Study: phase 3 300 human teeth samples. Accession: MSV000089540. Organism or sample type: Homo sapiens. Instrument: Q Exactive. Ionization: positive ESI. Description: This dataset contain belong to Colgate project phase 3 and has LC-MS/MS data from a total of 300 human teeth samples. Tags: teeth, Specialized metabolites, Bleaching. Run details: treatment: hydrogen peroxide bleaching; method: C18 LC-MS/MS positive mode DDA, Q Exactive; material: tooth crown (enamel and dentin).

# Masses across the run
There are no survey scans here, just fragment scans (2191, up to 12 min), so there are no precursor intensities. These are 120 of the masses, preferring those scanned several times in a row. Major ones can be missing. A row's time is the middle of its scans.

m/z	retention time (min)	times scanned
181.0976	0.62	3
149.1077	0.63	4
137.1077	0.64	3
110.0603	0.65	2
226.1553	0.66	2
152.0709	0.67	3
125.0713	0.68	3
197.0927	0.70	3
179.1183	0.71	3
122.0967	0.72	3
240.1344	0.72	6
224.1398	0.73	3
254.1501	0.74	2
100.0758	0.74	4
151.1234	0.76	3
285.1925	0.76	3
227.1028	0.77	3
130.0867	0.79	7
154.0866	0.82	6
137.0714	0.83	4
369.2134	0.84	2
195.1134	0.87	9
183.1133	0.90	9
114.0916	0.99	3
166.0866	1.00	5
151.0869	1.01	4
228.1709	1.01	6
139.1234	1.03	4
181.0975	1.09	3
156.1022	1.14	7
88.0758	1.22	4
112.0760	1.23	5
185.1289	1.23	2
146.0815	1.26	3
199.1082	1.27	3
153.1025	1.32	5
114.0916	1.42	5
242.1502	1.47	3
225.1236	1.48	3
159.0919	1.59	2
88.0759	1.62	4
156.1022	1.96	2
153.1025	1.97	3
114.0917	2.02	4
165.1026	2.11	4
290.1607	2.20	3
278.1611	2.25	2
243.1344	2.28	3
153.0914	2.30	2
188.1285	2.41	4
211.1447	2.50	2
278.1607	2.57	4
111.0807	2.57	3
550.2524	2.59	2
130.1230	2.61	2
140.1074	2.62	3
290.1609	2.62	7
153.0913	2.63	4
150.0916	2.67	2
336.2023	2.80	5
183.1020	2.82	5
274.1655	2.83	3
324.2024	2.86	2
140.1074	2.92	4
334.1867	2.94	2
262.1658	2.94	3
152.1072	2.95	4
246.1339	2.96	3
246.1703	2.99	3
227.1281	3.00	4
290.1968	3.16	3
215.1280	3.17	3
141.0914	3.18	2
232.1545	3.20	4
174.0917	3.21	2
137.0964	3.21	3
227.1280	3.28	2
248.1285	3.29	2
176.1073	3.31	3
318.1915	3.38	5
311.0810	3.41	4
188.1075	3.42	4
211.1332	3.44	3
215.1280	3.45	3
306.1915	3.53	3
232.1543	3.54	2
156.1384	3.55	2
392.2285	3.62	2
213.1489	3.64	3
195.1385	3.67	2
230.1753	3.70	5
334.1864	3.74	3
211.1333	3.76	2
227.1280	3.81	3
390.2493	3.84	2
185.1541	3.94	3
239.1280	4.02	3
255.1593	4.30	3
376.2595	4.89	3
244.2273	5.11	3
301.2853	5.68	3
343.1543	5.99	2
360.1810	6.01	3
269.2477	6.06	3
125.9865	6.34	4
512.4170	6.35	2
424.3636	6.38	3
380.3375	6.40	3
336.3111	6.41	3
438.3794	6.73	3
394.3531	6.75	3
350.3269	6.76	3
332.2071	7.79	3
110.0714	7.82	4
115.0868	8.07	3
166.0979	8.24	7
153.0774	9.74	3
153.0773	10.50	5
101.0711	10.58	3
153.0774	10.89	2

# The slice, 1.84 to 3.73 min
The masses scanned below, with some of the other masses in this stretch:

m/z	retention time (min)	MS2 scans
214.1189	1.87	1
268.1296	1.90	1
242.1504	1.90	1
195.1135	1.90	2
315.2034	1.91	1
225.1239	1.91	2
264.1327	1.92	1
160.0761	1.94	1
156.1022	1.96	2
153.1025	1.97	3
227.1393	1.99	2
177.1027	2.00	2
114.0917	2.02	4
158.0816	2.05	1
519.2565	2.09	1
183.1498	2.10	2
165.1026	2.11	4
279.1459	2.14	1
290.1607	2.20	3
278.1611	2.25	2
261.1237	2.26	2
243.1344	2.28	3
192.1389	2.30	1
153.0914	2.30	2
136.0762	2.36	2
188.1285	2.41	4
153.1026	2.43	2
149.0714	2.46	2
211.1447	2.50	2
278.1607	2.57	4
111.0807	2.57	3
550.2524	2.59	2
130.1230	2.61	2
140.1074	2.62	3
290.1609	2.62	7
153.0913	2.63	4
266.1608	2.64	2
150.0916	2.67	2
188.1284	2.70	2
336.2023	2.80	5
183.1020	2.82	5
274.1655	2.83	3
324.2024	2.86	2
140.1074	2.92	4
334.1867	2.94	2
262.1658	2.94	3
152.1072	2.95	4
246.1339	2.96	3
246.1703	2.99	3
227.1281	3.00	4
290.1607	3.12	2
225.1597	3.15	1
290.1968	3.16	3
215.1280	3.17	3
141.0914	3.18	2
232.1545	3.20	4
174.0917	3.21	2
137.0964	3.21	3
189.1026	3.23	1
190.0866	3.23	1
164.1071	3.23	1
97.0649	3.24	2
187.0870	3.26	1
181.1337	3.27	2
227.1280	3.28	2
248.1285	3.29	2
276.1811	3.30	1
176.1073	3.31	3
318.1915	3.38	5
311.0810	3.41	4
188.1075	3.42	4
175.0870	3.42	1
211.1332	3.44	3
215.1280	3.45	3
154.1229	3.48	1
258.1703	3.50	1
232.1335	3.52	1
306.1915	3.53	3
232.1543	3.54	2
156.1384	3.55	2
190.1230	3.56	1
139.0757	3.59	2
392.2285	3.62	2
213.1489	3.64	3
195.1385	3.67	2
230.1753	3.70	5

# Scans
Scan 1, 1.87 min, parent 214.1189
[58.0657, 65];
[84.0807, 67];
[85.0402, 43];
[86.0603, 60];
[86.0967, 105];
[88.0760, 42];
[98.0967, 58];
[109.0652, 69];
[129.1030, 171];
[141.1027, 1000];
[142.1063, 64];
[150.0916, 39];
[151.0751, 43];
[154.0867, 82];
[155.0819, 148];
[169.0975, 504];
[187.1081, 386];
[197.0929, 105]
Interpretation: [M+H]+ of C9H15N3O3; a weak lead is 2-[4-(2-methylpropyl)-2,5-dioxoimidazolidin-1-yl]acetamide, CC(C)CC1NC(=O)N(CC(N)=O)C1=O or something close to it. Estimated probability 0.51.
Peak formulas, by exact mass: 58.0657 C3H8N+; 84.0807 C5H10N+; 85.0402 C3H5N2O+; 86.0603 C4H8NO+; 86.0967 C5H12N+; 88.0760 C4H10NO+; 98.0967 C6H12N+; 109.0652 C7H9O+; 129.1030 C6H13N2O+; 141.1027 C7H13N2O+; 154.0867 C8H12NO2+; 155.0819 C7H11N2O2+; 169.0975 C8H13N2O2+; 187.1081 C8H15N2O3+; 197.0929 C9H13N2O3+
Candidates for C9H15N3O3 [M+H]+, with the chance of each: 2-[4-(2-methylpropyl)-2,5-dioxoimidazolidin-1-yl]acetamide, CC(C)CC1NC(=O)N(CC(N)=O)C1=O: 23%; not listed: 77%

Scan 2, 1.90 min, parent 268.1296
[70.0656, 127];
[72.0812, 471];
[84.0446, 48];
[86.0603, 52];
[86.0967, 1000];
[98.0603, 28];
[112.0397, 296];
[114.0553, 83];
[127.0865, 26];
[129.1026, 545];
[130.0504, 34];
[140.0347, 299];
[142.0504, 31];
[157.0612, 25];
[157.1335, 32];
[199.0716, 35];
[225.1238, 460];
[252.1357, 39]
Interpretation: Ion formula probably C12H18N3O4+. Another ion of the same compound would help confirm this. Estimated probability 0.64.
Peak formulas, by exact mass: 70.0656 C4H8N+; 72.0812 C4H10N+; 84.0446 C4H6NO+; 86.0603 C4H8NO+; 86.0967 C5H12N+; 112.0397 C5H6NO2+; 114.0553 C5H8NO2+; 129.1026 C6H13N2O+; 140.0347 C6H6NO3+; 225.1238 C11H17N2O3+

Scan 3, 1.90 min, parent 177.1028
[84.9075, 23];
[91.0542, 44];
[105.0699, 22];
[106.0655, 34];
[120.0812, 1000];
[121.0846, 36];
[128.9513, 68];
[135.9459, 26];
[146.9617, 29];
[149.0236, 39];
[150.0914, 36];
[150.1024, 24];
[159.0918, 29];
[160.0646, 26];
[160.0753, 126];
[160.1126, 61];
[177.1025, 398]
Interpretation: Ion formula C10H13N2O+; adduct and structure open. A better scan would help confirm this. Estimated probability 0.98.
Peak formulas, by exact mass: 91.0542 C7H7+; 120.0812 C8H10N+; 160.0753 C10H10NO+; 177.1025 precursor

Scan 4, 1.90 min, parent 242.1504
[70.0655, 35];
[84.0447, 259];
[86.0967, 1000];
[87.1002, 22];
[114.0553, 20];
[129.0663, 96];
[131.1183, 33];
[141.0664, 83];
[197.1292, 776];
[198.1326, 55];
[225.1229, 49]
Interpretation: [M+H]+ of C11H19N3O3; a weak lead is CC(C)CC1NC(=O)C(CCC(N)=O)NC1=O or something close to it. Estimated probability 0.61. Likely class: Carboxylic acids and derivatives.
Peak formulas, by exact mass: 84.0447 C4H6NO+; 86.0967 C5H12N+; 129.0663 C5H9N2O2+; 141.0664 C6H9N2O2+; 197.1292 C10H17N2O2+

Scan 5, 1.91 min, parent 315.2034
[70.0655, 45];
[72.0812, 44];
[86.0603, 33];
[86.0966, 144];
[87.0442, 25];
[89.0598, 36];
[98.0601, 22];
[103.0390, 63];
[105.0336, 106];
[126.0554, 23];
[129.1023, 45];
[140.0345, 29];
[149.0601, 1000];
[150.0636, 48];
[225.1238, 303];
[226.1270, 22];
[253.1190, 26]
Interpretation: Ion formula probably C14H27N4O4+. Another ion of the same compound would help confirm this. Estimated probability 0.63.
Peak formulas, by exact mass: 70.0655 C4H8N+; 72.0812 C4H10N+; 86.0966 C5H12N+; 103.0390 C4H7O3+; 105.0336 C7H5O+; 129.1023 C6H13N2O+; 149.0601 C9H9O2+; 225.1238 C11H17N2O3+

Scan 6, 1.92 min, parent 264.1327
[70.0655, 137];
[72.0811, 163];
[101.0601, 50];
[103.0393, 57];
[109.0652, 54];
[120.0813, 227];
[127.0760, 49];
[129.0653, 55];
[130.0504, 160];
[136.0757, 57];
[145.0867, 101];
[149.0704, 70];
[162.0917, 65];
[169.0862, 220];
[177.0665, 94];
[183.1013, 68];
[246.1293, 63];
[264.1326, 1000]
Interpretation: Appears at about the same time as scan 4, and together they fit one molecule, C11H19N3O3, as [M+H]+ there and [M+Na]+ here. The ion is then C11H19N3NaO3+.
Peak formulas, by exact mass: 70.0655 C4H8N+; 72.0811 C4H10N+; 101.0601 C5H9O2+; 103.0393 C4H7O3+; 109.0652 C7H9O+; 120.0813 C8H10N+; 127.0760 C7H11O2+; 129.0653 C5H9N2O2+; 130.0504 C5H8NO3+; 136.0757 C8H10NO+; 145.0867 C7H13O3+; 149.0704 C8H9N2O+; 162.0917 C10H12NO+; 169.0862 C9H13O3+; 177.0665 C9H9N2O2+; 183.1013 C10H15O3+; 264.1326 precursor

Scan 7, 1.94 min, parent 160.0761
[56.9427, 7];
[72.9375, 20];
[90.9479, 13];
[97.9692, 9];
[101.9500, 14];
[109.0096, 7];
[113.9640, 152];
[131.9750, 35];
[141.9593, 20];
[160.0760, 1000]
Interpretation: Ion formula probably C10H10NO+. A better scan would help confirm this.

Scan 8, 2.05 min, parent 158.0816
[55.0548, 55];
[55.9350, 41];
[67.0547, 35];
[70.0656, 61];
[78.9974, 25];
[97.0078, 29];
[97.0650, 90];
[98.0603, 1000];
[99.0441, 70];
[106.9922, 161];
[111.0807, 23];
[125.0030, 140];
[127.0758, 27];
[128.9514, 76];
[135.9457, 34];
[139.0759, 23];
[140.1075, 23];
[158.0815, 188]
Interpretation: Likely formula C7H11NO3 ([M+H]+, ion C7H12NO3+). Estimated probability 0.71.
Peak formulas, by exact mass: 55.0548 C4H7+; 70.0656 C4H8N+; 97.0650 C6H9O+; 98.0603 C5H8NO+; 99.0441 C5H7O2+; 158.0815 precursor

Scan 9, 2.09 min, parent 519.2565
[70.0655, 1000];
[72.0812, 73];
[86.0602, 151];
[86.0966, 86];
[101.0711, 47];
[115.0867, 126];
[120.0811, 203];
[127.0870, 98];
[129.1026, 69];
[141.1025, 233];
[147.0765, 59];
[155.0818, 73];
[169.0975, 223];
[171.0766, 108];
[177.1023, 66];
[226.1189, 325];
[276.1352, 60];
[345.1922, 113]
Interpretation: Ion formula probably C24H35N6O7+. Estimated probability 0.56.
Peak formulas, by exact mass: 70.0655 C4H8N+; 72.0812 C4H10N+; 86.0602 C4H8NO+; 86.0966 C5H12N+; 101.0711 C4H9N2O+; 115.0867 C5H11N2O+; 120.0811 C8H10N+; 127.0870 C6H11N2O+; 129.1026 C6H13N2O+; 141.1025 C7H13N2O+; 147.0765 C5H11N2O3+; 155.0818 C7H11N2O2+; 169.0975 C8H13N2O2+; 171.0766 C7H11N2O3+; 177.1023 C10H13N2O+; 226.1189 C10H16N3O3+; 276.1352 C14H18N3O3+

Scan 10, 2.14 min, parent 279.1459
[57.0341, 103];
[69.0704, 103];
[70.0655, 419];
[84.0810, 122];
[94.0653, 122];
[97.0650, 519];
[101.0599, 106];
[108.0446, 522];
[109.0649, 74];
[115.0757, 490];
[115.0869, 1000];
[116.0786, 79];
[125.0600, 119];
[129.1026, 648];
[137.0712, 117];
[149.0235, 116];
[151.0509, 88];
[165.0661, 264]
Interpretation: Likely formula C13H18N4O3 ([M+H]+, ion C13H19N4O3+). Estimated probability 0.79.
Peak formulas, by exact mass: 57.0341 C3H5O+; 69.0704 C5H9+; 70.0655 C4H8N+; 84.0810 C5H10N+; 94.0653 C6H8N+; 97.0650 C6H9O+; 101.0599 C5H9O2+; 108.0446 C6H6NO+; 109.0649 C7H9O+; 115.0757 C6H11O2+; 115.0869 C5H11N2O+; 125.0600 C7H9O2+; 129.1026 C6H13N2O+; 137.0712 C7H9N2O+; 149.0235 C8H5O3+; 151.0509 C7H7N2O2+; 165.0661 C8H9N2O2+
Candidates for C13H18N4O3 [M+H]+, with the chance of each: Cn1cccc1C(=O)NCC(=O)N1CCCC1C(N)=O (in silico): 17%; not listed: 83%

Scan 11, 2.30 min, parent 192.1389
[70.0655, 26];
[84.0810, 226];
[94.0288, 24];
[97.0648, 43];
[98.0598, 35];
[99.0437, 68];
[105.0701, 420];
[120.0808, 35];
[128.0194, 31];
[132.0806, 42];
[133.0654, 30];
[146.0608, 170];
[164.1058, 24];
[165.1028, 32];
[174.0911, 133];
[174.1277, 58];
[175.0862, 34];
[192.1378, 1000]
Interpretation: Likely formula C12H17NO ([M+H]+, ion C12H18NO+). Estimated probability 0.86.
Peak formulas, by exact mass: 70.0655 C4H8N+; 84.0810 C5H10N+; 94.0288 C5H4NO+; 97.0648 C6H9O+; 98.0598 C5H8NO+; 105.0701 C8H9+; 120.0808 C8H10N+; 132.0806 C9H10N+; 133.0654 C9H9O+; 174.1277 C12H16N+; 192.1378 precursor

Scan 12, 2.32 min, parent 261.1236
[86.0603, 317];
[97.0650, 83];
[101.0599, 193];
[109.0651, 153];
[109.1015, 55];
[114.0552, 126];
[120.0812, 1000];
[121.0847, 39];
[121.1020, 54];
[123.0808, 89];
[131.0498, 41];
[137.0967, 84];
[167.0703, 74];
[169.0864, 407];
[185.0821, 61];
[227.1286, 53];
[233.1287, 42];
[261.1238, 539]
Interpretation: [M+H]+ of C14H16N2O3; a weak lead is cyclo(Phe-4-Hyp), O=C1C(Cc2ccccc2)N=C(O)C2CC(O)CN12 or something close to it. Estimated probability 0.54. Likely class: Carboxylic acids and derivatives.
Peak formulas, by exact mass: 86.0603 C4H8NO+; 97.0650 C6H9O+; 101.0599 C5H9O2+; 109.0651 C7H9O+; 109.1015 C8H13+; 114.0552 C5H8NO2+; 120.0812 C8H10N+; 121.1020 C9H13+; 123.0808 C8H11O+; 131.0498 C9H7O+; 137.0967 C9H13O+; 167.0703 C9H11O3+; 169.0864 C9H13O3+; 233.1287 C13H17N2O2+; 261.1238 precursor
Candidates for C14H16N2O3 [M+H]+, with the chance of each: cyclo(Phe-4-Hyp), O=C1C(Cc2ccccc2)N=C(O)C2CC(O)CN12: 15%; cyclo(-L-Phe-D-6-Hyp), O=C1C(Cc2ccccc2)N=C(O)C2(O)CCCN12: 10%; not listed: 75%

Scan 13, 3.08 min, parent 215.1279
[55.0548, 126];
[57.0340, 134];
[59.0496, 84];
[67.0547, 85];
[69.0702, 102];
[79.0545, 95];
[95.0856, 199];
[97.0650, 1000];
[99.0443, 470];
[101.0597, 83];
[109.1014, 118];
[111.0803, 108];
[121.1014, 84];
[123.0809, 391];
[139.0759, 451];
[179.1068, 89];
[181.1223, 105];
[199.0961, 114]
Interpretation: Likely formula C11H18O4 ([M+H]+, ion C11H19O4+). Estimated probability 0.93.
Peak formulas, by exact mass: 55.0548 C4H7+; 57.0340 C3H5O+; 59.0496 C3H7O+; 67.0547 C5H7+; 69.0702 C5H9+; 79.0545 C6H7+; 95.0856 C7H11+; 97.0650 C6H9O+; 99.0443 C5H7O2+; 101.0597 C5H9O2+; 109.1014 C8H13+; 111.0803 C7H11O+; 121.1014 C9H13+; 123.0809 C8H11O+; 139.0759 C8H11O2+; 179.1068 C11H15O2+; 199.0961 C10H15O4+

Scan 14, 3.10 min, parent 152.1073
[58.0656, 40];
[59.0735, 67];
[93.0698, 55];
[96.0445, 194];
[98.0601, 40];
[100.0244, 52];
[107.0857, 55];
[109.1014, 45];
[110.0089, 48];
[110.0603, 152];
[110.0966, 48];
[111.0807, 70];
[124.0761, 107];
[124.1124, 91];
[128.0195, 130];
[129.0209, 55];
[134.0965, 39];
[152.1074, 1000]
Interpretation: Ion formula C9H14NO+; adduct and structure open. Estimated probability 0.99.
Peak formulas, by exact mass: 58.0656 C3H8N+; 93.0698 C7H9+; 96.0445 C5H6NO+; 98.0601 C5H8NO+; 107.0857 C8H11+; 109.1014 C8H13+; 110.0603 C6H8NO+; 110.0966 C7H12N+; 111.0807 C7H11O+; 124.0761 C7H10NO+; 124.1124 C8H14N+; 134.0965 C9H12N+; 152.1074 precursor

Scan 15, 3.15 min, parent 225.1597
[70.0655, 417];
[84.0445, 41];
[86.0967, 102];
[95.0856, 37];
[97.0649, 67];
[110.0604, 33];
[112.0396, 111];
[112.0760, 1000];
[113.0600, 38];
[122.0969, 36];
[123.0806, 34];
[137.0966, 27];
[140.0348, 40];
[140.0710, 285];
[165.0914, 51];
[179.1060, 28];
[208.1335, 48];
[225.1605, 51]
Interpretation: Ion formula C12H21N2O2+; adduct and structure open. Estimated probability 0.99. Likely class: Carboxylic acids and derivatives.
Peak formulas, by exact mass: 70.0655 C4H8N+; 84.0445 C4H6NO+; 86.0967 C5H12N+; 97.0649 C6H9O+; 112.0396 C5H6NO2+; 112.0760 C6H10NO+; 140.0710 C7H10NO2+; 165.0914 C10H13O2+; 208.1335 C12H18NO2+; 225.1605 precursor

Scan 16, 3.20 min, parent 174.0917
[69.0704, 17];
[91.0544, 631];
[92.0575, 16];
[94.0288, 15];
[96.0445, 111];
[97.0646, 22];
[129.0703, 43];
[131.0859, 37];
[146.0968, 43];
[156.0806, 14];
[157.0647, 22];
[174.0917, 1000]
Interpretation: Likely formula C11H11NO ([M+H]+, ion C11H12NO+). Estimated probability 0.93.
Peak formulas, by exact mass: 91.0544 C7H7+; 96.0445 C5H6NO+; 129.0703 C10H9+; 131.0859 C10H11+; 146.0968 C10H12N+; 174.0917 precursor

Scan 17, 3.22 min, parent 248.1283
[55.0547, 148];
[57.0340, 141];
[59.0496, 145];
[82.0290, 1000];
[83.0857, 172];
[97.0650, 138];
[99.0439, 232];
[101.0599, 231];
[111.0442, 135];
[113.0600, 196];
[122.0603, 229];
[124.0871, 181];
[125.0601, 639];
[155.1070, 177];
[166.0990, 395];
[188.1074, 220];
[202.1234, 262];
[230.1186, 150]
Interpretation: Likely formula C14H17NO3 ([M+H]+, ion C14H18NO3+). Estimated probability 0.83.
Peak formulas, by exact mass: 55.0547 C4H7+; 57.0340 C3H5O+; 59.0496 C3H7O+; 82.0290 C4H4NO+; 83.0857 C6H11+; 97.0650 C6H9O+; 99.0439 C5H7O2+; 101.0599 C5H9O2+; 111.0442 C6H7O2+; 113.0600 C6H9O2+; 122.0603 C7H8NO+; 125.0601 C7H9O2+; 155.1070 C9H15O2+; 166.0990 C10H14O2+•; 188.1074 C12H14NO+; 202.1234 C13H16NO+; 230.1186 C14H16NO2+

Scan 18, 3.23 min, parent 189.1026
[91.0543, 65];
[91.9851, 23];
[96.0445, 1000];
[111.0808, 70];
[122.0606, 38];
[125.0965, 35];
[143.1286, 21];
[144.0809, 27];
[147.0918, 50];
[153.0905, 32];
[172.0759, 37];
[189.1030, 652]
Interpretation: Likely formula C11H12N2O ([M+H]+, ion C11H13N2O+). Estimated probability 0.75.
Peak formulas, by exact mass: 91.0543 C7H7+; 96.0445 C5H6NO+; 111.0808 C7H11O+; 147.0918 C9H11N2+; 189.1030 precursor

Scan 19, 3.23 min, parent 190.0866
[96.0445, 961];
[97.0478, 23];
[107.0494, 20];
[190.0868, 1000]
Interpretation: Ion formula C11H12NO2+; adduct and structure open. Estimated probability 0.97.
Peak formulas, by exact mass: 96.0445 C5H6NO+; 190.0868 precursor

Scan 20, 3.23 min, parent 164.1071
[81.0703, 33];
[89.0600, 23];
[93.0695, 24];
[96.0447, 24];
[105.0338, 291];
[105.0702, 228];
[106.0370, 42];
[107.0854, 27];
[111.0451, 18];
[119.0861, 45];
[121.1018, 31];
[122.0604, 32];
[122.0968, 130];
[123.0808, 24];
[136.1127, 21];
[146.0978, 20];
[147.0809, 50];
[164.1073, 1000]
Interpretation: Ion formula C10H14NO+; adduct and structure open. Estimated probability 1.00.
Peak formulas, by exact mass: 81.0703 C6H9+; 93.0695 C7H9+; 96.0447 C5H6NO+; 105.0338 C7H5O+; 105.0702 C8H9+; 107.0854 C8H11+; 119.0861 C9H11+; 121.1018 C9H13+; 122.0604 C7H8NO+; 122.0968 C8H12N+; 123.0808 C8H11O+; 136.1127 C9H14N+; 147.0809 C10H11O+; 164.1073 precursor

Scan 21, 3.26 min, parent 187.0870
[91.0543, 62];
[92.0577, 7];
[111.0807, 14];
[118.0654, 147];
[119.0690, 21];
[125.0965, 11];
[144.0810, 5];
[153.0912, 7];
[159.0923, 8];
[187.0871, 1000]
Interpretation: Ion formula probably C11H11N2O+. Estimated probability 0.83.
Peak formulas, by exact mass: 91.0543 C7H7+; 118.0654 C8H8N+; 159.0923 C10H11N2+; 187.0871 precursor

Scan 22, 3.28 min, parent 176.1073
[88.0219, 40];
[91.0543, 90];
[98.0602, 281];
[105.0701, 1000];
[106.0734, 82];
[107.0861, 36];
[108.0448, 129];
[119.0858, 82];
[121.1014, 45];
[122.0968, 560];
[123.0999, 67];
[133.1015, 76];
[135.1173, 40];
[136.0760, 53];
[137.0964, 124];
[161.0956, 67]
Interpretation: Likely formula C11H13NO ([M+H]+, ion C11H14NO+). Estimated probability 0.95.
Peak formulas, by exact mass: 91.0543 C7H7+; 98.0602 C5H8NO+; 105.0701 C8H9+; 108.0448 C6H6NO+; 119.0858 C9H11+; 121.1014 C9H13+; 122.0968 C8H12N+; 133.1015 C10H13+; 136.0760 C8H10NO+; 137.0964 C9H13O+
Candidates for C11H13NO [M+H]+, with the chance of each: C3 1 N-Acyl 2-phenylethylamine, C=CC(=O)NCCc1ccccc1: 13%; not listed: 87%

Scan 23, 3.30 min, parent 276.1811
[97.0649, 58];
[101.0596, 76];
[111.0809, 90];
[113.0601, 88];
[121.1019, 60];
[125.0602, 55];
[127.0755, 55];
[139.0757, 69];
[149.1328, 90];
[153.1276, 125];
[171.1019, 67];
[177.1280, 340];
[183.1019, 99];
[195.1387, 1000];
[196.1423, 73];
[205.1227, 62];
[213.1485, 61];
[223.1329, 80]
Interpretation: Likely formula C13H22O5 ([M+NH4]+, ion C13H26NO5+). Estimated probability 0.96.
Peak formulas, by exact mass: 97.0649 C6H9O+; 101.0596 C5H9O2+; 111.0809 C7H11O+; 113.0601 C6H9O2+; 121.1019 C9H13+; 125.0602 C7H9O2+; 127.0755 C7H11O2+; 139.0757 C8H11O2+; 149.1328 C11H17+; 153.1276 C10H17O+; 171.1019 C9H15O3+; 177.1280 C12H17O+; 183.1019 C10H15O3+; 195.1387 C12H19O2+; 205.1227 C13H17O2+; 213.1485 C12H21O3+; 223.1329 C13H19O3+

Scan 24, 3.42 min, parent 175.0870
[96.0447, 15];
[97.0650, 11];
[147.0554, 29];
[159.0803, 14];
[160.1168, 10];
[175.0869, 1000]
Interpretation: Likely formula C10H10N2O ([M+H]+, ion C10H11N2O+). Estimated probability 0.91.
Peak formulas, by exact mass: 96.0447 C5H6NO+; 97.0650 C6H9O+; 147.0554 C8H7N2O+; 175.0869 precursor
Candidates for C10H10N2O [M+H]+, with the chance of each: 1-ethoxy-2,6-naphthyridine, CCOc1nccc2cnccc12: 9%; 6-ethoxyisoindol-1-imine, CCOc1ccc2c(c1)C(=N)N=C2: 4%; not listed: 87%

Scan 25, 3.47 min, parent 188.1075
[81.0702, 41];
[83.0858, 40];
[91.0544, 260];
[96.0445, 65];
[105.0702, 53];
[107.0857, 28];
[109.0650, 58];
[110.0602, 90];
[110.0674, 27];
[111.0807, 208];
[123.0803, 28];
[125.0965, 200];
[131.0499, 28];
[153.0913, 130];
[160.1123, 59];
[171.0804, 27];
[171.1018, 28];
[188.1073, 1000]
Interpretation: Ion formula C12H14NO+; adduct and structure open. Estimated probability 0.98.
Peak formulas, by exact mass: 81.0702 C6H9+; 83.0858 C6H11+; 91.0544 C7H7+; 96.0445 C5H6NO+; 105.0702 C8H9+; 107.0857 C8H11+; 109.0650 C7H9O+; 110.0602 C6H8NO+; 111.0807 C7H11O+; 123.0803 C8H11O+; 131.0499 C9H7O+; 160.1123 C11H14N+; 171.0804 C12H11O+; 188.1073 precursor

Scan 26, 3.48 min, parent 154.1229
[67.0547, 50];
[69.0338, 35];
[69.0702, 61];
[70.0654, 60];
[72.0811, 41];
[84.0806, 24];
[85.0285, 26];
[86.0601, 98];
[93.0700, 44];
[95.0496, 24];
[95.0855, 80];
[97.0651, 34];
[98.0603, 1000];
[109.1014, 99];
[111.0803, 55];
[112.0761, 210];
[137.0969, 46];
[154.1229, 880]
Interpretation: Ion formula C9H16NO+; adduct and structure open. Estimated probability 1.00.
Peak formulas, by exact mass: 67.0547 C5H7+; 69.0702 C5H9+; 70.0654 C4H8N+; 72.0811 C4H10N+; 86.0601 C4H8NO+; 93.0700 C7H9+; 95.0855 C7H11+; 98.0603 C5H8NO+; 109.1014 C8H13+; 111.0803 C7H11O+; 112.0761 C6H10NO+; 137.0969 C9H13O+; 154.1229 precursor

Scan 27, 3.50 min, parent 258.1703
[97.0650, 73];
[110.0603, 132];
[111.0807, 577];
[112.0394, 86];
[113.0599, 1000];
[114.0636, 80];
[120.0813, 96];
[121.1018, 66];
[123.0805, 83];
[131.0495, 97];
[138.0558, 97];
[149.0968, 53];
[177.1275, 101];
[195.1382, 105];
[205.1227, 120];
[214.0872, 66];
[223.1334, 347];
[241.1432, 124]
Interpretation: Ion formula C13H24NO4+; adduct and structure open. Estimated probability 1.00.
Peak formulas, by exact mass: 97.0650 C6H9O+; 111.0807 C7H11O+; 113.0599 C6H9O2+; 121.1018 C9H13+; 123.0805 C8H11O+; 131.0495 C9H7O+; 149.0968 C10H13O+; 177.1275 C12H17O+; 195.1382 C12H19O2+; 205.1227 C13H17O2+; 223.1334 C13H19O3+; 241.1432 C13H21O4+

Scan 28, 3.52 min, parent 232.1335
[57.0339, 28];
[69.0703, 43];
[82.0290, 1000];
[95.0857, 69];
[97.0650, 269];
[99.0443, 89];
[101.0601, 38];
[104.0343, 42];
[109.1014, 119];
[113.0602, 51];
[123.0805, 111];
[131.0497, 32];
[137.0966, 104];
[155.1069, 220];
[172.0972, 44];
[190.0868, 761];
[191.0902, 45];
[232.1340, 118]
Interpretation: Ion formula C14H18NO2+; adduct and structure open. Estimated probability 0.91.
Peak formulas, by exact mass: 69.0703 C5H9+; 82.0290 C4H4NO+; 95.0857 C7H11+; 97.0650 C6H9O+; 99.0443 C5H7O2+; 109.1014 C8H13+; 113.0602 C6H9O2+; 123.0805 C8H11O+; 137.0966 C9H13O+; 155.1069 C9H15O2+; 190.0868 C11H12NO2+; 232.1340 precursor

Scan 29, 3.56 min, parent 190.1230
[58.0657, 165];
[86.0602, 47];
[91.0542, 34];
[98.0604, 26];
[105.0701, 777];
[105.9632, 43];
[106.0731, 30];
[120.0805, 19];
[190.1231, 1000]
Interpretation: Likely formula C12H15NO ([M+H]+, ion C12H16NO+). Estimated probability 0.74.
Peak formulas, by exact mass: 58.0657 C3H8N+; 86.0602 C4H8NO+; 91.0542 C7H7+; 105.0701 C8H9+; 190.1231 precursor

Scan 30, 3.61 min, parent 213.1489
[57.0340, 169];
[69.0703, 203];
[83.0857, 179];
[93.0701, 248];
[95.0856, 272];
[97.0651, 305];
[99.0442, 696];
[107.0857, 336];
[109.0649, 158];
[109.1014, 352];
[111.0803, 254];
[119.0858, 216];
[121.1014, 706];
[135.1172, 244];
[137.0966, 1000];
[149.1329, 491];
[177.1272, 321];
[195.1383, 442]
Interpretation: Likely formula C12H20O3 ([M+H]+, ion C12H21O3+). Estimated probability 0.86.
Peak formulas, by exact mass: 57.0340 C3H5O+; 69.0703 C5H9+; 83.0857 C6H11+; 93.0701 C7H9+; 95.0856 C7H11+; 97.0651 C6H9O+; 99.0442 C5H7O2+; 107.0857 C8H11+; 109.0649 C7H9O+; 109.1014 C8H13+; 111.0803 C7H11O+; 119.0858 C9H11+; 121.1014 C9H13+; 135.1172 C10H15+; 137.0966 C9H13O+; 149.1329 C11H17+; 177.1272 C12H17O+; 195.1383 C12H19O2+

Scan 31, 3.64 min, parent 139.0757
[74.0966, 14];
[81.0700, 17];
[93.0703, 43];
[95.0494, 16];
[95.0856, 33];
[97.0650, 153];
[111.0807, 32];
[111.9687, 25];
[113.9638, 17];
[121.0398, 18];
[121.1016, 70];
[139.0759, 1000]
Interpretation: Ion formula C8H11O2+; adduct and structure open. Estimated probability 1.00.
Peak formulas, by exact mass: 81.0700 C6H9+; 93.0703 C7H9+; 95.0494 C6H7O+; 95.0856 C7H11+; 97.0650 C6H9O+; 111.0807 C7H11O+; 139.0759 precursor
Candidates for C8H10O2 [M+H]+, with the chance of each: Anisyl alcohol, COc1ccc(CO)cc1: 5%; [(E)-hex-2-en-4-ynyl] acetate, CC#CC=CCOC(C)=O: 4%; 3-Acetyl-2,5-dimethylfuran, CC(=O)c1cc(C)oc1C: 3%; not listed: 88%

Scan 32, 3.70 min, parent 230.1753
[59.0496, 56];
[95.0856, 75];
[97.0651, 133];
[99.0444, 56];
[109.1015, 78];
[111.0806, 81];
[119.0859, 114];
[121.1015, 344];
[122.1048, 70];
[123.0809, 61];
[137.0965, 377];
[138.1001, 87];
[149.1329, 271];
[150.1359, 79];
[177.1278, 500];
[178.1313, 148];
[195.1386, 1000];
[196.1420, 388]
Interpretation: Appears at about the same time as scan 30, and the two masses fit one molecule, C12H20O3, as [M+H]+ there and [M+NH4]+ here. The ion is then C12H24NO3+.
Peak formulas, by exact mass: 59.0496 C3H7O+; 95.0856 C7H11+; 97.0651 C6H9O+; 99.0444 C5H7O2+; 109.1015 C8H13+; 111.0806 C7H11O+; 119.0859 C9H11+; 121.1015 C9H13+; 123.0809 C8H11O+; 137.0965 C9H13O+; 149.1329 C11H17+; 177.1278 C12H17O+; 195.1386 C12H19O2+

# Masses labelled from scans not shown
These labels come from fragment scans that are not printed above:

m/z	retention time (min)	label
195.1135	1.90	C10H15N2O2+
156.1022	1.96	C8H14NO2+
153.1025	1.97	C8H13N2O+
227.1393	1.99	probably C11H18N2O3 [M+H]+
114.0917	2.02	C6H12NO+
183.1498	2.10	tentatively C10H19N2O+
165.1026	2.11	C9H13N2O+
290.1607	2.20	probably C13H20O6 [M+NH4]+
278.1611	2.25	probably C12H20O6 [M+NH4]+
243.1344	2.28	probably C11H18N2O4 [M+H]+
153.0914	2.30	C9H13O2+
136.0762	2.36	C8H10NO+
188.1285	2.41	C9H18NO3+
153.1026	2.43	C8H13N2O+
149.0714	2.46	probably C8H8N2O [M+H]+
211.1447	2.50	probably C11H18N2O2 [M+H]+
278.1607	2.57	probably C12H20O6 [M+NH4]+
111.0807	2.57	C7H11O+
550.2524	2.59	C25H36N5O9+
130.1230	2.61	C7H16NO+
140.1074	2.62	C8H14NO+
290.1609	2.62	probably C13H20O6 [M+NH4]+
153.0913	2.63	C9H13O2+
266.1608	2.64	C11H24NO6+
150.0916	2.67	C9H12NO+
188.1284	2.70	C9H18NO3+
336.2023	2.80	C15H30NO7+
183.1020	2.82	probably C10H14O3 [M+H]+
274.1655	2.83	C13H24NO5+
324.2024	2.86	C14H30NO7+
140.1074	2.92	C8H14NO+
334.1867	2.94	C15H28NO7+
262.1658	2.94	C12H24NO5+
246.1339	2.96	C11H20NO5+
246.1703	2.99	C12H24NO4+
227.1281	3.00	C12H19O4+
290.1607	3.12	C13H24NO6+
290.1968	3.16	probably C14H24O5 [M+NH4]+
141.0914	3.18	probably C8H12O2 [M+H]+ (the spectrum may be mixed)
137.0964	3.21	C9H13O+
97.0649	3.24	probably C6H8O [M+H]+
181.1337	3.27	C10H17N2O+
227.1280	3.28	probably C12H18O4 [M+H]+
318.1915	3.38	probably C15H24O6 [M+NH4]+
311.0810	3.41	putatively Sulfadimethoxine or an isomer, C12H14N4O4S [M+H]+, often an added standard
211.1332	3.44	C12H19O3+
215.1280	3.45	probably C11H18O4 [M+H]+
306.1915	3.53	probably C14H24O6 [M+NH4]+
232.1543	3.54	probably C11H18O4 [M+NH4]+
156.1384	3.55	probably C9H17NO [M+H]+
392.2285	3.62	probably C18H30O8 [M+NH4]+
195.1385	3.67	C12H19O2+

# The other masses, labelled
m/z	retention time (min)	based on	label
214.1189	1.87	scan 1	tentatively 2-[4-(2-methylpropyl)-2,5-dioxoimidazolidin-1-yl]acetamide or an isomer, C9H15N3O3 [M+H]+
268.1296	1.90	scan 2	tentatively C12H18N3O4+
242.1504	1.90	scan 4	tentatively CC(C)CC1NC(=O)C(CCC(N)=O)NC1=O or an isomer, C11H19N3O3 [M+H]+
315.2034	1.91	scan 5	tentatively C14H27N4O4+
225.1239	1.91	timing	probably [M+H-NH3]+ of the molecule that gives 242.1504 (tentatively CC(C)CC1NC(=O)C(CCC(N)=O)NC1=O or an isomer)
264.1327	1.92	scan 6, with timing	probably [M+Na]+ of the molecule that gives 242.1504 (tentatively CC(C)CC1NC(=O)C(CCC(N)=O)NC1=O or an isomer)
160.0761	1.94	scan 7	tentatively C10H10NO+
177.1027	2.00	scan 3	probably C10H13N2O+
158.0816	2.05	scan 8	probably C7H11NO3 [M+H]+
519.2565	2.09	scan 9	tentatively C24H35N6O7+
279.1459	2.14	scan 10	probably C13H18N4O3 [M+H]+
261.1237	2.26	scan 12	tentatively cyclo(Phe-4-Hyp) or an isomer, C14H16N2O3 [M+H]+
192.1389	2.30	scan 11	probably C12H17NO [M+H]+
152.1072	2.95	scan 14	C9H14NO+
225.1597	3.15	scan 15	C12H21N2O2+
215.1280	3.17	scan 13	probably C11H18O4 [M+H]+
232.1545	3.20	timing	probably [M+NH4]+ of the molecule that gives 215.1280 (C11H18O4)
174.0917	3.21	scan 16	probably C11H11NO [M+H]+
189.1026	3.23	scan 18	probably C11H12N2O [M+H]+
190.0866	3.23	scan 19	C11H12NO2+
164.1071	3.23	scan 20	C10H14NO+
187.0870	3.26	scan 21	tentatively C11H11N2O+
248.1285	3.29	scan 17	probably C14H17NO3 [M+H]+
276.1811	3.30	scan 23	probably C13H22O5 [M+NH4]+
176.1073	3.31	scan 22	probably C11H13NO [M+H]+
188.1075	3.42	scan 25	C12H14NO+
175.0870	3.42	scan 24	probably C10H10N2O [M+H]+
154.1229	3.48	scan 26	C9H16NO+
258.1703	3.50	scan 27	C13H24NO4+
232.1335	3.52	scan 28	C14H18NO2+
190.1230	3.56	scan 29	probably C12H15NO [M+H]+
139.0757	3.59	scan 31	C8H11O2+
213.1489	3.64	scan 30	probably C12H20O3 [M+H]+
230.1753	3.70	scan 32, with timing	probably [M+NH4]+ of the molecule that gives 213.1489 (C12H20O3)

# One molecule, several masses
- At 1.90 min, 3 masses probably come from one molecule, tentatively CC(C)CC1NC(=O)C(CCC(N)=O)NC1=O or an isomer (C11H19N3O3): 242.1504 [M+H]+, 264.1327 [M+Na]+ and 225.1239 [M+H-NH3]+.
- At 3.17 min, 2 masses probably come from one molecule, C11H18O4: 215.1280 [M+H]+ and 232.1545 [M+NH4]+.
- At 3.64 min, 2 masses probably come from one molecule, C12H20O3: 213.1489 [M+H]+ and 230.1753 [M+NH4]+.